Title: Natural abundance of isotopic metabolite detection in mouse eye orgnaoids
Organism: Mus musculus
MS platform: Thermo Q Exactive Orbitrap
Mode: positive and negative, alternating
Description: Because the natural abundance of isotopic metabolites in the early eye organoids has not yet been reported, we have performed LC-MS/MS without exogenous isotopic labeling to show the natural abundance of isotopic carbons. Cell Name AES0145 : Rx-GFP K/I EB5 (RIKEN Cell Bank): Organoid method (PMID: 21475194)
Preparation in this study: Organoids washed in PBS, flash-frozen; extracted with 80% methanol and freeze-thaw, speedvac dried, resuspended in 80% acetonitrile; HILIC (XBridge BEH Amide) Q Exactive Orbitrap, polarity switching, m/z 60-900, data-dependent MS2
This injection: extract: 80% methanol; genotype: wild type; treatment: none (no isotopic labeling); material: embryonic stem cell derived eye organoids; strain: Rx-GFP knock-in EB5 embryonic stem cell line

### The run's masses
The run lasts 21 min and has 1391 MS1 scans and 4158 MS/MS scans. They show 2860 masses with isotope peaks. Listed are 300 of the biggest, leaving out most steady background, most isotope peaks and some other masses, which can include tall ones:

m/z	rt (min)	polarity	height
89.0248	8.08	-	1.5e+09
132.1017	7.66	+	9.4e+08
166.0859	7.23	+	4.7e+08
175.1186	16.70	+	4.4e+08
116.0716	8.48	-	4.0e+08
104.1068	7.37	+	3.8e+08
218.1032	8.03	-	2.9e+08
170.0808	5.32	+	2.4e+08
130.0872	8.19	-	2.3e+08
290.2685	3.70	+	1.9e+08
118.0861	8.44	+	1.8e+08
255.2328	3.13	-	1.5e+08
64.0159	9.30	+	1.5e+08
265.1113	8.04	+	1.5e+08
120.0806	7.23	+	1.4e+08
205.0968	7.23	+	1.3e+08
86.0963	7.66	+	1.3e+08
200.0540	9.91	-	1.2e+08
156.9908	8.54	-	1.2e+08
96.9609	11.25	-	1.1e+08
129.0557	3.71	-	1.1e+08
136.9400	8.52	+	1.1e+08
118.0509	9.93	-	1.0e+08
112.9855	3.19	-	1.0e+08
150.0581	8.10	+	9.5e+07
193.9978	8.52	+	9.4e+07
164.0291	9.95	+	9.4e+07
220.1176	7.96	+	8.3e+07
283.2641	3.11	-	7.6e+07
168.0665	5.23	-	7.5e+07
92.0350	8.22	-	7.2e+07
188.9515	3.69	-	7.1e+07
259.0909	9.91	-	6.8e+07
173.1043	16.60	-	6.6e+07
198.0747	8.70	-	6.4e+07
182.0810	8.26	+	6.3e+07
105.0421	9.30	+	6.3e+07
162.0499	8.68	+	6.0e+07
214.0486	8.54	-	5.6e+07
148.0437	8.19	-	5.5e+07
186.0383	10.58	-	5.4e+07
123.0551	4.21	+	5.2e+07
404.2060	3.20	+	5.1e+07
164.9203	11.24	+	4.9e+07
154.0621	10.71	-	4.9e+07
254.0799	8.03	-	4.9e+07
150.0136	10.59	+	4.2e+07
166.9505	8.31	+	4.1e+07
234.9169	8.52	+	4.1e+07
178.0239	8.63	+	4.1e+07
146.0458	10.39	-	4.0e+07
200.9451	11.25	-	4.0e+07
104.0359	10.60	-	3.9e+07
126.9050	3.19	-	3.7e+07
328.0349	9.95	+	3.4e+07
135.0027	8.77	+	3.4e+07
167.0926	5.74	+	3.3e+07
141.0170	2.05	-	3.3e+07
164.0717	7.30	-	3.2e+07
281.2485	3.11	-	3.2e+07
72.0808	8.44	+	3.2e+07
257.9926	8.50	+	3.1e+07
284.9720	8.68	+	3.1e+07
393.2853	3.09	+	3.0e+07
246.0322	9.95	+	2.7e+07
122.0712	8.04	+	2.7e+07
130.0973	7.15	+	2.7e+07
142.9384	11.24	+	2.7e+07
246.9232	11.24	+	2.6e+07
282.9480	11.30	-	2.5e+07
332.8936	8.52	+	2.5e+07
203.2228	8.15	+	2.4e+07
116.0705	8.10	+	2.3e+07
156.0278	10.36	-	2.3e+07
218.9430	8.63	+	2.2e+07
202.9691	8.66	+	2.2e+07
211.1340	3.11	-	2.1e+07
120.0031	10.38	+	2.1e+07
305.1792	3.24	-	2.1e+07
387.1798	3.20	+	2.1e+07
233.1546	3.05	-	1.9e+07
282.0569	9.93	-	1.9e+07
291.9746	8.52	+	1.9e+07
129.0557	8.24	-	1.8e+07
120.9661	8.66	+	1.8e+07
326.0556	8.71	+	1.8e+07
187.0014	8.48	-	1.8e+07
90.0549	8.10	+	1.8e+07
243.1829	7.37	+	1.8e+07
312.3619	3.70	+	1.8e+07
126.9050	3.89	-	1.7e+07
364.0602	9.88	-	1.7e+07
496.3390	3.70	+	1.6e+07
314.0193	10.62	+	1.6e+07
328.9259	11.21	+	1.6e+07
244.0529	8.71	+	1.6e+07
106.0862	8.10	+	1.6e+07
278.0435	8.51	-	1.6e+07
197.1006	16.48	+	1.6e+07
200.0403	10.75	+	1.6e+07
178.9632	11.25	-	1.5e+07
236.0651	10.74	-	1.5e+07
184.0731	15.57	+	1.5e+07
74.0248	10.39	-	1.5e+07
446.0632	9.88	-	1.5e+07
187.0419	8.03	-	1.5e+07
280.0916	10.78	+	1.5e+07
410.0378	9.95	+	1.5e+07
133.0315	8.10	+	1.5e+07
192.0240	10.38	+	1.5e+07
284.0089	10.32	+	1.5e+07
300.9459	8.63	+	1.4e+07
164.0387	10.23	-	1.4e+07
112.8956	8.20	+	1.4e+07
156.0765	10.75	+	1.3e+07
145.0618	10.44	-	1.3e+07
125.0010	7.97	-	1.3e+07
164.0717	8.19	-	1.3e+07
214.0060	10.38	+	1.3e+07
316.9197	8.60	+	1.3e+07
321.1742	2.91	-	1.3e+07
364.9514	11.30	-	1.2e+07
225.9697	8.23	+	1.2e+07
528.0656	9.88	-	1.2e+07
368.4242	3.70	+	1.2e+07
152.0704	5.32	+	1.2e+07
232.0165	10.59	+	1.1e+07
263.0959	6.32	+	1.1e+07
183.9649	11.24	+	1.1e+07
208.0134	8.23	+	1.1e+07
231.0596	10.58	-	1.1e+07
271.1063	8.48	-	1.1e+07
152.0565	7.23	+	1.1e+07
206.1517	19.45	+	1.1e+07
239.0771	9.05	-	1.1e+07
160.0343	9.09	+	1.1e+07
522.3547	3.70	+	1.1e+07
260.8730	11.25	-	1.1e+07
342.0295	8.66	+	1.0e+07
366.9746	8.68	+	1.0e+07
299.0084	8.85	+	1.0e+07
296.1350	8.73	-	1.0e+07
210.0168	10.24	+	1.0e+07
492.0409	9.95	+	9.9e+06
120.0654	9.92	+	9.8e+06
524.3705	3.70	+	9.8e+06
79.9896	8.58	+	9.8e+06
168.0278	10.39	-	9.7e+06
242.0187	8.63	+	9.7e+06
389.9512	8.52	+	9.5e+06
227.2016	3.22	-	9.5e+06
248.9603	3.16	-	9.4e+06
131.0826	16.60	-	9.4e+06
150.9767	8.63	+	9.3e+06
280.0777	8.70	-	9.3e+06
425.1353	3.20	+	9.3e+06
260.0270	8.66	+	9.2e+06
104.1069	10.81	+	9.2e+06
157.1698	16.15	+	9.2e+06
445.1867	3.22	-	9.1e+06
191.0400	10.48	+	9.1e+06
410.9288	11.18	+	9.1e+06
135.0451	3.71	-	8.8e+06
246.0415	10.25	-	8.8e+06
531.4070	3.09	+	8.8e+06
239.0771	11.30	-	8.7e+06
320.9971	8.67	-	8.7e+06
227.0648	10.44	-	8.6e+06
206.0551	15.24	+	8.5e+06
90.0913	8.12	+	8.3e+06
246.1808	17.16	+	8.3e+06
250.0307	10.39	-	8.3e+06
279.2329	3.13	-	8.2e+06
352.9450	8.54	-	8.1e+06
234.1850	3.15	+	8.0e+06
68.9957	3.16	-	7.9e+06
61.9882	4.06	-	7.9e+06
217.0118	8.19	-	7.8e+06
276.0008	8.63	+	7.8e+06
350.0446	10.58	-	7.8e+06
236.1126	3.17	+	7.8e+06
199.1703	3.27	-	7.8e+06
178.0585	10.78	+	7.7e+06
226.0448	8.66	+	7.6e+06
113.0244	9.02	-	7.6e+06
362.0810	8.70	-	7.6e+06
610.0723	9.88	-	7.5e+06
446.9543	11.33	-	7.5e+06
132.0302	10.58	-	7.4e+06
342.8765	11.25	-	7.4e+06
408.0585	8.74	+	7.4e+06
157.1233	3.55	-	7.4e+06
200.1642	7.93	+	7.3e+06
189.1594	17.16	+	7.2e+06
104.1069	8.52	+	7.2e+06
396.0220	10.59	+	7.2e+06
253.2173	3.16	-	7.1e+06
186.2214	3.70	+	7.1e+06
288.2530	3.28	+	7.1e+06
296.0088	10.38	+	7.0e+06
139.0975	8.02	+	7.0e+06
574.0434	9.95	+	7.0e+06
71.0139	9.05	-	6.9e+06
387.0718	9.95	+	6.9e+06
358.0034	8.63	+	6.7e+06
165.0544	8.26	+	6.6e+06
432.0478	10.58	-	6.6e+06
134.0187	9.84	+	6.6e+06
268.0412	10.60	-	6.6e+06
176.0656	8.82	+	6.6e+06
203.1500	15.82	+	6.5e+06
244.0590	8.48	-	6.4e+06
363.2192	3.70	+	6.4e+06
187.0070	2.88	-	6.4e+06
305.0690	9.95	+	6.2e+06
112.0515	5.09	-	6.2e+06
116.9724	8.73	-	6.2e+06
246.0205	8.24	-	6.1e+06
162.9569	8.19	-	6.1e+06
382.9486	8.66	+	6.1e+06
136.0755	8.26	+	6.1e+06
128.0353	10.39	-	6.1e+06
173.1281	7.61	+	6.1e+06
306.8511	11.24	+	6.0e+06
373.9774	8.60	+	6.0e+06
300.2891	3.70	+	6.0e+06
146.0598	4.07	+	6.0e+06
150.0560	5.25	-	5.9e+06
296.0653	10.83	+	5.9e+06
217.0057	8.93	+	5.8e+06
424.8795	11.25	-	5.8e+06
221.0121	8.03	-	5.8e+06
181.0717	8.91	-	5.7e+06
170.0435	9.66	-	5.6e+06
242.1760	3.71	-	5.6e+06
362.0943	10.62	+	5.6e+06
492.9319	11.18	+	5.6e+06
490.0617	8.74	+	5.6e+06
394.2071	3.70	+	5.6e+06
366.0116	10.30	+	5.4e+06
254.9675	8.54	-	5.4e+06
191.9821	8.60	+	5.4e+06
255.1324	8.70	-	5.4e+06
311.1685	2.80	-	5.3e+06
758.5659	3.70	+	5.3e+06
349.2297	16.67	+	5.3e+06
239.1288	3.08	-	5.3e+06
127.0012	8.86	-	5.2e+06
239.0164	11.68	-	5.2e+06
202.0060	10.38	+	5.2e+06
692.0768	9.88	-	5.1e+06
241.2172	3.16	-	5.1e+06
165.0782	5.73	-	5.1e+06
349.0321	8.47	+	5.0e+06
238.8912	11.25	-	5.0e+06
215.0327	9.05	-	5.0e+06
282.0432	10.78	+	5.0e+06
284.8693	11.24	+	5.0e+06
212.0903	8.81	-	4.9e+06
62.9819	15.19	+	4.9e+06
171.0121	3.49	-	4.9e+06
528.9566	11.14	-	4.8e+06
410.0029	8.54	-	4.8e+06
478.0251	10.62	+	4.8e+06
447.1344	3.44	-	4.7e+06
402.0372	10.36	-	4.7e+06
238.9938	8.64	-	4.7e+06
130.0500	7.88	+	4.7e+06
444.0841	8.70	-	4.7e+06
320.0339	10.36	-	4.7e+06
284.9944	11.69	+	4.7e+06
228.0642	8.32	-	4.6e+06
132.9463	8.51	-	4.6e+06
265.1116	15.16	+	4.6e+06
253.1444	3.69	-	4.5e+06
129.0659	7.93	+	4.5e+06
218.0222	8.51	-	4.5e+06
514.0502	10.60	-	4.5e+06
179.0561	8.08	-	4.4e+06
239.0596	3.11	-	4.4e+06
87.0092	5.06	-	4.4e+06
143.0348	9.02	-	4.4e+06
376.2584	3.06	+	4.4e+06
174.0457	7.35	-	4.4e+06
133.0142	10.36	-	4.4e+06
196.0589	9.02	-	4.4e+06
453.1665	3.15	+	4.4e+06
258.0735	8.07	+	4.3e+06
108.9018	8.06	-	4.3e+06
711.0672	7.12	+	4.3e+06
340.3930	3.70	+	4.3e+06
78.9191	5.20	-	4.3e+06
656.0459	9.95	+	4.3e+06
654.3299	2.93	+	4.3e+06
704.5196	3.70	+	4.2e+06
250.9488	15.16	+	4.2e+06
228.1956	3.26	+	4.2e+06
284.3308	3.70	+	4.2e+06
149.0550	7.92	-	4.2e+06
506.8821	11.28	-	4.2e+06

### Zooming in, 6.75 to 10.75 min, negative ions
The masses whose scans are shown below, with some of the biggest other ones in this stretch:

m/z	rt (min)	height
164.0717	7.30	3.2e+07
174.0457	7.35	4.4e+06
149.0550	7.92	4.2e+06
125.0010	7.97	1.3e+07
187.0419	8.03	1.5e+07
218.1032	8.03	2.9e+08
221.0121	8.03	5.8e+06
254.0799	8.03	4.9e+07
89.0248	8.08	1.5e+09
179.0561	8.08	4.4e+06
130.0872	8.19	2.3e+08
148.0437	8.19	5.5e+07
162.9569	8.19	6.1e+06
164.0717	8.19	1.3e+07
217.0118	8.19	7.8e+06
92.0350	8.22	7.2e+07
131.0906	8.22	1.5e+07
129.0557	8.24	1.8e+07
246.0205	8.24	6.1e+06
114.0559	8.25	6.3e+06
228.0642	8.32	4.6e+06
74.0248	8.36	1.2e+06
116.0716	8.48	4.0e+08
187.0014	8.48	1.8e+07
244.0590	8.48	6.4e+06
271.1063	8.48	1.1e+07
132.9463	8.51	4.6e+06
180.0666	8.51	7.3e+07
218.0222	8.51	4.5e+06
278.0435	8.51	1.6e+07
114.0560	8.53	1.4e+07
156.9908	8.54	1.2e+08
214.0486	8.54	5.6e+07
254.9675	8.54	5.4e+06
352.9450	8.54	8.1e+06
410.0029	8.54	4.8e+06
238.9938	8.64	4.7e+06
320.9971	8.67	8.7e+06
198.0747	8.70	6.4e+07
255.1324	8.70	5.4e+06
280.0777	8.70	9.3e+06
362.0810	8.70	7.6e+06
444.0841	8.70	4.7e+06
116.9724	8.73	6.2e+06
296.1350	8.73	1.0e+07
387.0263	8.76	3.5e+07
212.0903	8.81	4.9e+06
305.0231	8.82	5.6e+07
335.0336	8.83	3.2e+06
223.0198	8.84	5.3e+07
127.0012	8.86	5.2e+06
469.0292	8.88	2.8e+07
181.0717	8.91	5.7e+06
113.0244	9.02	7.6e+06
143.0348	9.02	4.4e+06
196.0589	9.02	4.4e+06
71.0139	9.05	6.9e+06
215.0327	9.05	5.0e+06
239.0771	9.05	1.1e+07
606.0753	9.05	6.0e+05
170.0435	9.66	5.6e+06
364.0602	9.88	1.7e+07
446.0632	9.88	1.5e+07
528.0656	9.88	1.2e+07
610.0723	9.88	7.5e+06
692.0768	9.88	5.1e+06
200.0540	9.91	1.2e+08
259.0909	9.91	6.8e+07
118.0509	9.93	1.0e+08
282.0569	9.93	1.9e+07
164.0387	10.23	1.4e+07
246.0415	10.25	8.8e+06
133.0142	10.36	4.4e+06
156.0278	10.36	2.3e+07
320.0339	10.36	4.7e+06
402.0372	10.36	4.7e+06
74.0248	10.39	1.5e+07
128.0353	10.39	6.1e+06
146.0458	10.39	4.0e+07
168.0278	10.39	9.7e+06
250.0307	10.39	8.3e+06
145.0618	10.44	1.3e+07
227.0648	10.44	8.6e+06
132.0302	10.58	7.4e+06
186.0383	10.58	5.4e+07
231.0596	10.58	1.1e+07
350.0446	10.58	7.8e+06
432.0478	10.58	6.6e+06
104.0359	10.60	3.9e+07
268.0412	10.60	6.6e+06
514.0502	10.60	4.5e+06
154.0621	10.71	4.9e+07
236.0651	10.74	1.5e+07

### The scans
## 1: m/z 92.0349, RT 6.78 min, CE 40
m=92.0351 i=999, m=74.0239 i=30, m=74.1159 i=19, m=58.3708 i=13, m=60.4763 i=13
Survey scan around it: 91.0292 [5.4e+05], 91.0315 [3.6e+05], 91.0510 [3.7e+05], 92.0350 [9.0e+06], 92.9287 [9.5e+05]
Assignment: Mass differences fit H2O to 74.0239. Ion formula probably C2H6NO3-. A better scan would help confirm this.

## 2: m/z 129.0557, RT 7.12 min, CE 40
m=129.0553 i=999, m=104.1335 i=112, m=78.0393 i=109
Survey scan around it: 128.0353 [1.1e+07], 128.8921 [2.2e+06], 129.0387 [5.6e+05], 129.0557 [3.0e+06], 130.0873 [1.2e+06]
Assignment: Ion formula C6H9O3-; adduct and structure open. A better scan would help confirm this.

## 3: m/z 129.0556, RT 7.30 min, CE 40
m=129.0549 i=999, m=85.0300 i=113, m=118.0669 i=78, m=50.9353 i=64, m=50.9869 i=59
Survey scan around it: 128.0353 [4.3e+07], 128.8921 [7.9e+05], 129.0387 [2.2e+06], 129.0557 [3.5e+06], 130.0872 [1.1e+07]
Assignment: Ion formula C6H9O3-; adduct and structure open.

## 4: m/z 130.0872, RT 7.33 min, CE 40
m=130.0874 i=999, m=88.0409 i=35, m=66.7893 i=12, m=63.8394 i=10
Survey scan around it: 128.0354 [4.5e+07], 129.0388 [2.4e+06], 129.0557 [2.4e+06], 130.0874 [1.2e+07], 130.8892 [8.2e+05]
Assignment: Mass differences fit C3H6 to 88.0409. Ion formula C6H12NO2-; adduct and structure open. A better scan would help confirm this. (p = 0.94)

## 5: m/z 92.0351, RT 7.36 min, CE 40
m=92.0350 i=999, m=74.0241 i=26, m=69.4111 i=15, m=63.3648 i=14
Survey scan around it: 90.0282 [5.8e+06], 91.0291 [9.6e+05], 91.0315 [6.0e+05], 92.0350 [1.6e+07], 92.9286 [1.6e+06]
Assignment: Mass differences fit H2O to 74.0241. Ion formula probably C2H6NO3-. A better scan would help confirm this.

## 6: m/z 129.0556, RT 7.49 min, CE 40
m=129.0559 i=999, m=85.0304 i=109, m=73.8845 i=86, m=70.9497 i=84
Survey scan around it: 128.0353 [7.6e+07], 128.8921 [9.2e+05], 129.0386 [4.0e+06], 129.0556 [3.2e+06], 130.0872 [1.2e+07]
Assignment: Ion formula C6H9O3-; adduct and structure open. The spectrum may be mixed.

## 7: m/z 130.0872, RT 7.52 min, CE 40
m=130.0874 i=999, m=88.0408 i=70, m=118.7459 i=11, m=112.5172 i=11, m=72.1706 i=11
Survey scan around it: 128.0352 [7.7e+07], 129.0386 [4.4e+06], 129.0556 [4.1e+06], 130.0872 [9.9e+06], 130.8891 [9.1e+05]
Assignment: Mass differences fit C3H6 to 88.0408. Ion formula C6H12NO2-; adduct and structure open. A better scan would help confirm this. (p = 0.98)

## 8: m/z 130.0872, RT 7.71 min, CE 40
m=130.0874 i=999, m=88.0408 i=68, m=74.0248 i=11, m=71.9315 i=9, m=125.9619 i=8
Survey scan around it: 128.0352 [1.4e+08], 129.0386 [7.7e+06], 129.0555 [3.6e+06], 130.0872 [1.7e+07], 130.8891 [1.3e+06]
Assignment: Peaks explained: 88.0408 C3H6NO2-, 74.0248 C2H4NO2-. Ion formula C6H12NO2-; adduct and structure open. (p = 0.98)

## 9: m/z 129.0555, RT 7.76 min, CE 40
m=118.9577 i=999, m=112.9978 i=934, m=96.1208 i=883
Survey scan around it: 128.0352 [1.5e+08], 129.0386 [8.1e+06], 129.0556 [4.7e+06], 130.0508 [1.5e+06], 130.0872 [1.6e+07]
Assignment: Ion formula C6H9O3-; adduct and structure open. The spectrum may be mixed.

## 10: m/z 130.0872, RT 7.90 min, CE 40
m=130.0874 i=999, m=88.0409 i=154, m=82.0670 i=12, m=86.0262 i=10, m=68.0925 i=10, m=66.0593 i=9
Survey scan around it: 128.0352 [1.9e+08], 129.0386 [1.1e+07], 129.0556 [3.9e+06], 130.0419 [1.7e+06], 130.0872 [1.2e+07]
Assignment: Mass differences fit C3H6 to 88.0409. Ion formula C6H12NO2-; adduct and structure open. A better scan would help confirm this. (p = 0.96)

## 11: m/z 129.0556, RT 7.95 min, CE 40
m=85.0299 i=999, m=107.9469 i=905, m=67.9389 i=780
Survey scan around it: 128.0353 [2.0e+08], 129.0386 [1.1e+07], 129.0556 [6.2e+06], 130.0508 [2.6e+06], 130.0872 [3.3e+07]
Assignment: Ion formula C6H9O3-; adduct and structure open. The spectrum may be mixed.

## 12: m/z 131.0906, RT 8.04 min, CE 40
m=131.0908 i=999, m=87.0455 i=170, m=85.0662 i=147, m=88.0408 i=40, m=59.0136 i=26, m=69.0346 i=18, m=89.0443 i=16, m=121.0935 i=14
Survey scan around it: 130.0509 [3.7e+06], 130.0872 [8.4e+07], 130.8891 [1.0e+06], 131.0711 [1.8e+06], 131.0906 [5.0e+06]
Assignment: Likely formula C6H13NO2 ([M-H]-, ion C6H12NO2-). What was isolated is the M+1 isotope of that ion. (p = 0.83)

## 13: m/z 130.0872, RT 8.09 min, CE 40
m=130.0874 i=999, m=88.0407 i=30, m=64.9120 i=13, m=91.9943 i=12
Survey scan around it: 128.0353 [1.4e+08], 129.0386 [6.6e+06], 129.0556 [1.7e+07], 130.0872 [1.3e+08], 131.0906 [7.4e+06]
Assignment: Ion formula C6H12NO2-; adduct and structure open. (p = 0.98)

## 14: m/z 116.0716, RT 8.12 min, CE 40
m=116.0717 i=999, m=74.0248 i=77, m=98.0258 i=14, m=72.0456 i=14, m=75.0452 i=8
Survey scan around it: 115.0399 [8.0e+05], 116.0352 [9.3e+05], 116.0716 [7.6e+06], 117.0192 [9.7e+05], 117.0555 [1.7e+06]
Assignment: Assigned product ions: 75.0452 C3H7O2-, 74.0248 C2H4NO2-, 72.0456 C3H6NO-. Ion formula C5H10NO2-; adduct and structure open. (p = 1.00)

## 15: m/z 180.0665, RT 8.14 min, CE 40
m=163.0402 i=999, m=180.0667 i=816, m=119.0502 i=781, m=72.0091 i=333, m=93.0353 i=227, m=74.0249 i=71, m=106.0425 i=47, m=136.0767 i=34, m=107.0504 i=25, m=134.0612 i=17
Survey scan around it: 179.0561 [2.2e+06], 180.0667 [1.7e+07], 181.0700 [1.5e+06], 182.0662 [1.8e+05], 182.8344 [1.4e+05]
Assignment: Peaks explained: 163.0402 C9H7O3-, 119.0502 C8H7O-, 93.0353 C6H5O-, 72.0091 C2H2NO2-. C9H11NO3, seen as [M-H]-. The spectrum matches Tyrosine, C(=O)(O)C(N)Cc1ccc(O)cc1 (MSI level 2).

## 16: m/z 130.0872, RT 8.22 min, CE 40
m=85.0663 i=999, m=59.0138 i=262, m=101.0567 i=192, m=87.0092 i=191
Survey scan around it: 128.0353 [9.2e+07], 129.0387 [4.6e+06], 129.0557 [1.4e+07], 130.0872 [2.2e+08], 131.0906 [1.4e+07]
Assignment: Peaks explained: 85.0663 C5H9O-, 59.0138 C2H3O2-. Ion formula C6H12NO2-; adduct and structure open. (p = 0.99)

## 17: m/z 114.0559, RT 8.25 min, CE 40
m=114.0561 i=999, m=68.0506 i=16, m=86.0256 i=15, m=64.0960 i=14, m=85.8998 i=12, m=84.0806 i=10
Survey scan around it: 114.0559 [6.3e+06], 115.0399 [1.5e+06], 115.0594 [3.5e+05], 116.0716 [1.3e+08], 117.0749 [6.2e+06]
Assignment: Mass differences fit C2H4 to 86.0256, CH2O2 to 68.0506. Assigned product ions: 86.0256 C3H4NO2-, 68.0506 C4H6N-. Ion formula C5H8NO2-; adduct and structure open.

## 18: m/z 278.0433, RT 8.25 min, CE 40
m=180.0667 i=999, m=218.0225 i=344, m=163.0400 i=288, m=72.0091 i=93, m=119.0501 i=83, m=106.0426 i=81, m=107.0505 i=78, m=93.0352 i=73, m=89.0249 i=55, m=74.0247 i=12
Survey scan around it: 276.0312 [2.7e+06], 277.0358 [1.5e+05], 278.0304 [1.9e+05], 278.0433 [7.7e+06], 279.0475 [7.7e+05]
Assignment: Assigned product ions: 218.0225 C7H9NO5P-, 180.0667 C9H10NO3-. The ion is best explained as C9H13NO7P-.

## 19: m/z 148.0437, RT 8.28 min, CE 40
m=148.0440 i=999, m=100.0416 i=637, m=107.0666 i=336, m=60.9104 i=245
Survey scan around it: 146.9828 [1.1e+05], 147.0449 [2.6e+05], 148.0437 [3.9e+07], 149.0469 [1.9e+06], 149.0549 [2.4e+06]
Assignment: Mass differences fit CH4S to 100.0416. Likely formula C5H11NO2S ([M-H]-, ion C5H10NO2S-).

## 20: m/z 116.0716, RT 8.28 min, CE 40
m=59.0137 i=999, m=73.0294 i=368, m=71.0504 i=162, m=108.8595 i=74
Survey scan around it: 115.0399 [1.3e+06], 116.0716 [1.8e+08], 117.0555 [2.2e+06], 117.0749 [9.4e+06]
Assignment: Fragments: 73.0294 C3H5O2-, 71.0504 C4H7O-, 59.0137 C2H3O2-. Ion formula C5H10NO2-; adduct and structure open. (p = 1.00)

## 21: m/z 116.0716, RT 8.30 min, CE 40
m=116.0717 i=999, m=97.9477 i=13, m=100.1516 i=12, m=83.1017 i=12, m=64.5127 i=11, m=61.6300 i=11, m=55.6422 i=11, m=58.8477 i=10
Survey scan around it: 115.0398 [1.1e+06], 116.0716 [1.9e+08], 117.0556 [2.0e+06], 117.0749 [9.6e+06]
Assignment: Ion formula C5H10NO2-; adduct and structure open. A better scan would help confirm this.

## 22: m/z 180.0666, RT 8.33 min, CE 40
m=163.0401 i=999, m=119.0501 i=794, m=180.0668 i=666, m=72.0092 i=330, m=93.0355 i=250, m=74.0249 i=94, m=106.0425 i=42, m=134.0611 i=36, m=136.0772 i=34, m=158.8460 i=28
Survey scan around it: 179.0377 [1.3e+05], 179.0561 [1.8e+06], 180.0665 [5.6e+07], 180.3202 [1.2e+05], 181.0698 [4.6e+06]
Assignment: Fragments: 163.0401 C9H7O3-, 134.0611 C8H8NO-, 119.0501 C8H7O-, 93.0355 C6H5O-, 74.0249 C2H4NO2-, 72.0092 C2H2NO2-. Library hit: Tyrosine; C9H11NO3; [M-H]-; NC(Cc1ccc(O)cc1)C(=O)O.

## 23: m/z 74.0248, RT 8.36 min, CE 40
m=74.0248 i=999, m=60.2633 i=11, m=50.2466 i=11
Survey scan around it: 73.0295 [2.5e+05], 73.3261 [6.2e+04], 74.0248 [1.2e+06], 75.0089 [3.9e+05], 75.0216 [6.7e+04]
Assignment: Ion formula probably C2H4NO2-. Possibly formed in the source.

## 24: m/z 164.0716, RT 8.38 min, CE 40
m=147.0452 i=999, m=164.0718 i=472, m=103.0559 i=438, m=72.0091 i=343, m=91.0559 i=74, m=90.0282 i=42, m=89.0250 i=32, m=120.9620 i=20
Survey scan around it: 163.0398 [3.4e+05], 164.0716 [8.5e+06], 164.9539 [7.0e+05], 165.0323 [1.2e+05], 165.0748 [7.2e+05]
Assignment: Peaks explained: 147.0452 C9H7O2-, 103.0559 C8H7-, 72.0091 C2H2NO2-. [M-H]- of C9H11NO2: Phenylalanine, NC(Cc1ccccc1)C(=O)O. (p = 0.95). Likely class: Carboxylic acids and derivatives.
Ranked candidates for C9H11NO2 [M-H]-:
- Phenylalanine, NC(Cc1ccccc1)C(=O)O (95%)
- something else (5%)

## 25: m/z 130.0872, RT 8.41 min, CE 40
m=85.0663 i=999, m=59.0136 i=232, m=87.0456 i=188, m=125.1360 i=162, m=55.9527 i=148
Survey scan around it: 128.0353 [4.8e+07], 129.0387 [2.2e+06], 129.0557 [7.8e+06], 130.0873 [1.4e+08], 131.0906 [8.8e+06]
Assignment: Assigned ions: 87.0456 C4H7O2-, 85.0663 C5H9O-, 59.0136 C2H3O2-. Ion formula C6H12NO2-; adduct and structure open. (p = 0.99)

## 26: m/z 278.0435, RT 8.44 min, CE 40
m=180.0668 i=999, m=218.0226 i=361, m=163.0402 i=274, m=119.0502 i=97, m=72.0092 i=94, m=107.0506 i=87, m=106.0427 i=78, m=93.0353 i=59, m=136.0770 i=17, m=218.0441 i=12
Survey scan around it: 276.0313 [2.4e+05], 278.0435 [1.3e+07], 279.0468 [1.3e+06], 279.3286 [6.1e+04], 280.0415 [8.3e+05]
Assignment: Mass differences fit C2H4O2 to 218.0226, H3PO4 to 180.0668. Formula candidates: C9H13NO7P-, score 0.85. The first would be C9H14NO7P as [M-H]-. Assuming C9H13NO7P-: assigned ions: 218.0226 C7H9NO5P-, 180.0668 C9H10NO3-, 119.0502 C8H7O-.

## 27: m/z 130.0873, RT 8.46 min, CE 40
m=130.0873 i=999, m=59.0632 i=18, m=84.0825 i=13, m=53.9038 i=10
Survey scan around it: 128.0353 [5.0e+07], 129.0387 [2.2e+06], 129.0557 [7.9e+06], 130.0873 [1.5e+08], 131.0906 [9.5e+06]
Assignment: Mass differences fit CH2O2 to 84.0825. Ion formula C6H12NO2-; adduct and structure open.

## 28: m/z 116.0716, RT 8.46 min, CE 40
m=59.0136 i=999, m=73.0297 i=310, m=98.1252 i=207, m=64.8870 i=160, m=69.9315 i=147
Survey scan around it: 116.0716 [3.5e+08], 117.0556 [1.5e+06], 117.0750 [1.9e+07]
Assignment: Assigned product ions: 73.0297 C3H5O2-, 59.0136 C2H3O2-. Ion formula C5H10NO2-; adduct and structure open. (p = 0.99)

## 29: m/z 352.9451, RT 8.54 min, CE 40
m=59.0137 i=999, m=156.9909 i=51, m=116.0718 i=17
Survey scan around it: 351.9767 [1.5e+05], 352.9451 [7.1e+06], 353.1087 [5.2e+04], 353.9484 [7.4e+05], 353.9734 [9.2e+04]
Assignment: Reads as salt cluster ion (C6H12O10PK2-). (p = 0.93)

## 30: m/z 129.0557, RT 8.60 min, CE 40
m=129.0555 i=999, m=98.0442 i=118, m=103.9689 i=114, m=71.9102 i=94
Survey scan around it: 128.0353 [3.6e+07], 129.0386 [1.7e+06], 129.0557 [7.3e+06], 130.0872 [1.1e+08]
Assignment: Ion formula C6H9O3-; adduct and structure open.

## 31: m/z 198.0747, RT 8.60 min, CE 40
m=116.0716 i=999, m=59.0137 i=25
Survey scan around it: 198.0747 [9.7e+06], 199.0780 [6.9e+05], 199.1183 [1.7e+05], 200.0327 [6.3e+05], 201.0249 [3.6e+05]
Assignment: Likely formula C6H13NO2 ([M-H+HCOONa]-, ion C7H13NNaO4-). This ion alone may not settle the call. (p = 0.84)

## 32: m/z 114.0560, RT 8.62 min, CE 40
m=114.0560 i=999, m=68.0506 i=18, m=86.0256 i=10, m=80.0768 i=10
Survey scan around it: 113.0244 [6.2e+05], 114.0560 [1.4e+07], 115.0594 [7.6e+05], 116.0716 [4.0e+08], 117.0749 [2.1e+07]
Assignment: Fragment formulas: 86.0256 C3H4NO2-, 68.0506 C4H6N-. Ion formula C5H8NO2-; adduct and structure open. (p = 1.00)

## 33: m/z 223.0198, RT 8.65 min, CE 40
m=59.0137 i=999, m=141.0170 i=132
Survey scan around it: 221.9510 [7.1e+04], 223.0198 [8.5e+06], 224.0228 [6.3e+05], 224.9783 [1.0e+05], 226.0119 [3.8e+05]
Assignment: Reads as salt cluster ion (C6H9O6Na2-). (p = 0.97)

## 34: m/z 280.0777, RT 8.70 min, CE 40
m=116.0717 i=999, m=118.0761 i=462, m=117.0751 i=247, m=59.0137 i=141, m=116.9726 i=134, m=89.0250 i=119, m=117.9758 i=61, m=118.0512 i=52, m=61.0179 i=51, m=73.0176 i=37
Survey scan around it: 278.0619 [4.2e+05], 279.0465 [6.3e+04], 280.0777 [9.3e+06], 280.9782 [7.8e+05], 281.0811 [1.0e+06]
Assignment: Small ions: 118.0512 C4H8NO3-, 59.0137 C2H3O2-.

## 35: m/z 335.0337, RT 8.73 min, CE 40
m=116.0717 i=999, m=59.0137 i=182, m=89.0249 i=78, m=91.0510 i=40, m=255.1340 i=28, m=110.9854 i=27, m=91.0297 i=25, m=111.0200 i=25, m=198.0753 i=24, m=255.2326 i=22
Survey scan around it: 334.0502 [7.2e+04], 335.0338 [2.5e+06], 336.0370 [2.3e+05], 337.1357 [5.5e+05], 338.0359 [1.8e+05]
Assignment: Small ions: 116.0717 C5H10NO2-, 89.0249 C3H5O3-, 59.0137 C2H3O2-.

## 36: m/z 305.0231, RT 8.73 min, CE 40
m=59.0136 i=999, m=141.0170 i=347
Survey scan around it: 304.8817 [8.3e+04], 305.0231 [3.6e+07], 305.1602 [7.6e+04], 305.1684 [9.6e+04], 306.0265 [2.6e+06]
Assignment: Reads as salt cluster ion (C8H12O8Na3-). (p = 0.97)

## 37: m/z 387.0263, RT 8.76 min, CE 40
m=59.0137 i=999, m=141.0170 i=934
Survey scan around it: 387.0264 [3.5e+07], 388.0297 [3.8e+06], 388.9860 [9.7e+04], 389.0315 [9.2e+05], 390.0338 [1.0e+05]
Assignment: Reads as salt cluster ion (C10H15O10Na4-). (p = 0.95)

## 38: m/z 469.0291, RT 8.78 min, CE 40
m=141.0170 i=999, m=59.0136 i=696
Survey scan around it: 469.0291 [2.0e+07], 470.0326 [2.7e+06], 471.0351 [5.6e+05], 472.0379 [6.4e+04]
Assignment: Reads as salt cluster ion (C12H18O12Na5-). (p = 0.92)

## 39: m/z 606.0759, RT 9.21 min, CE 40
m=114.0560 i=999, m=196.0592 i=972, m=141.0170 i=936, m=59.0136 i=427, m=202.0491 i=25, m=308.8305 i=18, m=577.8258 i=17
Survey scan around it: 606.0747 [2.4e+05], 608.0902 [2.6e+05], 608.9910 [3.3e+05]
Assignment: Small ions: 114.0560 C5H8NO2-, 59.0136 C2H3O2-.

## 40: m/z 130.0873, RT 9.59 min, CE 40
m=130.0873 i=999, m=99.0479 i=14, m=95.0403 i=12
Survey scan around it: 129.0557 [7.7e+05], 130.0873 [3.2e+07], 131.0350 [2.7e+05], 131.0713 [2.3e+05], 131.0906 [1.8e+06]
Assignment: Ion formula probably C6H12NO2-. A better scan would help confirm this.

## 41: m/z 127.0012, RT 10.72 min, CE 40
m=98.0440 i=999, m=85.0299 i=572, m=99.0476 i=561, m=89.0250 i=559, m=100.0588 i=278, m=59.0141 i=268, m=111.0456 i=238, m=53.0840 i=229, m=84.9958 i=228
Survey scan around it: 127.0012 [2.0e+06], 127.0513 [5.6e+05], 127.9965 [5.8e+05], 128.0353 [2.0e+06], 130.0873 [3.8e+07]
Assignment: Small ions: 59.0141 C2H3O2-.

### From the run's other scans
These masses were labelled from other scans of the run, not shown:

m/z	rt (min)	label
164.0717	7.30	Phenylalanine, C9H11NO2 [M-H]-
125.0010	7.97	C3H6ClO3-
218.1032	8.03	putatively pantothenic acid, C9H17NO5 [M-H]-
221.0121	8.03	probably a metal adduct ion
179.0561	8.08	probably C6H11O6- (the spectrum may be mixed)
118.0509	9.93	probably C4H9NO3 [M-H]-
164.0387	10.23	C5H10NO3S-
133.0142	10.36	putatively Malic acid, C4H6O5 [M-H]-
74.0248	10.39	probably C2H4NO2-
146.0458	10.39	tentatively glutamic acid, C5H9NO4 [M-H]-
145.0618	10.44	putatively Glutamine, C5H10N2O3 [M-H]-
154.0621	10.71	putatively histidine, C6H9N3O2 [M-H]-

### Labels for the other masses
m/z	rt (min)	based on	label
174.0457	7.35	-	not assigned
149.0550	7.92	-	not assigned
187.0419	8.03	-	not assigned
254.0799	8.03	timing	probably [M+Cl]- of the molecule that gives 218.1032 (putatively pantothenic acid)
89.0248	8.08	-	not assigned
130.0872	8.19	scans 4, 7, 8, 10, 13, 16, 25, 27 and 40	probably C6H12NO2-
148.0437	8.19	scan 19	probably C5H11NO2S [M-H]-
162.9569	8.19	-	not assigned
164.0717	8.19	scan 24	Phenylalanine, C9H11NO2 [M-H]-
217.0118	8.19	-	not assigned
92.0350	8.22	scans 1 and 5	tentatively C2H6NO3-
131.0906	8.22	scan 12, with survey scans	probably an isotope peak of 130.0872
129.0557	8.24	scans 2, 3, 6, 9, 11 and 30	probably C6H9O3-
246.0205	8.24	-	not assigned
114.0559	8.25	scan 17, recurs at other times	probably C5H8NO2- (perhaps background, or a peak's tail)
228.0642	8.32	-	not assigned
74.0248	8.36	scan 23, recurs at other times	tentatively C2H4NO2- (perhaps background, or a peak's tail)
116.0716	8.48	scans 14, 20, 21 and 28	C5H10NO2-
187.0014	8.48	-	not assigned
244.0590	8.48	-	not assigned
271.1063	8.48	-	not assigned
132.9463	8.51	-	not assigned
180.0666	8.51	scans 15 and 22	putatively Tyrosine, C9H11NO3 [M-H]-
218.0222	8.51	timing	probably an in-source fragment of the molecule that gives 278.0435 (C9H13NO7P-)
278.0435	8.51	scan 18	C9H13NO7P-
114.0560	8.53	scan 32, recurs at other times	C5H8NO2- (perhaps background, or a peak's tail)
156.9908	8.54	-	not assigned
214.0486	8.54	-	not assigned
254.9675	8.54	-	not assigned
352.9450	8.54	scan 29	probably a salt cluster ion
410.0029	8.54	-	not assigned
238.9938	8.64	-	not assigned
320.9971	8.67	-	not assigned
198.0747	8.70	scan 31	probably C6H13NO2 [M-H+HCOONa]-
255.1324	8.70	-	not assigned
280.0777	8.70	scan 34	not assigned
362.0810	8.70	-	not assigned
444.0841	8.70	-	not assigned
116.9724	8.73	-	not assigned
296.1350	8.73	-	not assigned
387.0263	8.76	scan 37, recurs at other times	probably a salt cluster ion (perhaps background, or a peak's tail)
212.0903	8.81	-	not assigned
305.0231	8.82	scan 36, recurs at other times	probably a salt cluster ion (perhaps background, or a peak's tail)
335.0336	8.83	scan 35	not assigned
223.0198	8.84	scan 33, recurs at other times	probably a salt cluster ion (perhaps background, or a peak's tail)
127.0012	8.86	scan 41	not assigned
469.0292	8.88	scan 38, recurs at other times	probably a salt cluster ion (perhaps background, or a peak's tail)
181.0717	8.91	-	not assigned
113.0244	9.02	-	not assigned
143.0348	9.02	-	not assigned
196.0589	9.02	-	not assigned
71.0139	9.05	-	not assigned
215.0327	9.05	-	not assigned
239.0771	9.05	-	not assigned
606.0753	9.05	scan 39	not assigned
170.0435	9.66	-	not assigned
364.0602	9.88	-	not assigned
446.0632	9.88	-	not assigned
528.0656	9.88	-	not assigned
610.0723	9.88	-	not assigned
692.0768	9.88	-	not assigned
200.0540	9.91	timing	probably [M-H+CH3COONa]- of the molecule that gives 118.0509 (C4H9NO3)
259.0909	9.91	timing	probably [2M+Na-2H]- of the molecule that gives 118.0509 (C4H9NO3)
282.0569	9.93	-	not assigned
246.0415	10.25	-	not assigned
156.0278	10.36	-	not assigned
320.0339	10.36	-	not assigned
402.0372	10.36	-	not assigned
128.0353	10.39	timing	probably [M-H-H2O]- of the molecule that gives 146.0458 (tentatively glutamic acid)
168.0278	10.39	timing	probably [M+Na-2H]- of the molecule that gives 146.0458 (tentatively glutamic acid)
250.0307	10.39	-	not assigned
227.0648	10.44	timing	probably [M-H+CH3COONa]- of the molecule that gives 145.0618 (putatively Glutamine)
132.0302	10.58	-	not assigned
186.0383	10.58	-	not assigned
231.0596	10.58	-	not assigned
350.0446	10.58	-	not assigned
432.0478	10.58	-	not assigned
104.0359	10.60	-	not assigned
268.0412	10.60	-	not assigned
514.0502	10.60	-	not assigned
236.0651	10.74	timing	probably [M-H+CH3COONa]- of the molecule that gives 154.0621 (putatively histidine)

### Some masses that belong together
- At 8.03 min, 2 masses probably come from one molecule, putatively pantothenic acid (C9H17NO5): 218.1032 [M-H]- and 254.0799 [M+Cl]-.
- At 9.93 min, 3 masses probably come from one molecule, C4H9NO3: 118.0509 [M-H]-, 200.0540 [M-H+CH3COONa]- and 259.0909 [2M+Na-2H]-.
- At 10.39 min, 3 masses probably come from one molecule, tentatively glutamic acid (C5H9NO4): 146.0458 [M-H]-, 168.0278 [M+Na-2H]- and 128.0353 [M-H-H2O]-.
- At 10.44 min, 2 masses probably come from one molecule, putatively Glutamine (C5H10N2O3): 145.0618 [M-H]- and 227.0648 [M-H+CH3COONa]-.
- At 10.71 min, 2 masses probably come from one molecule, putatively histidine (C6H9N3O2): 154.0621 [M-H]- and 236.0651 [M-H+CH3COONa]-.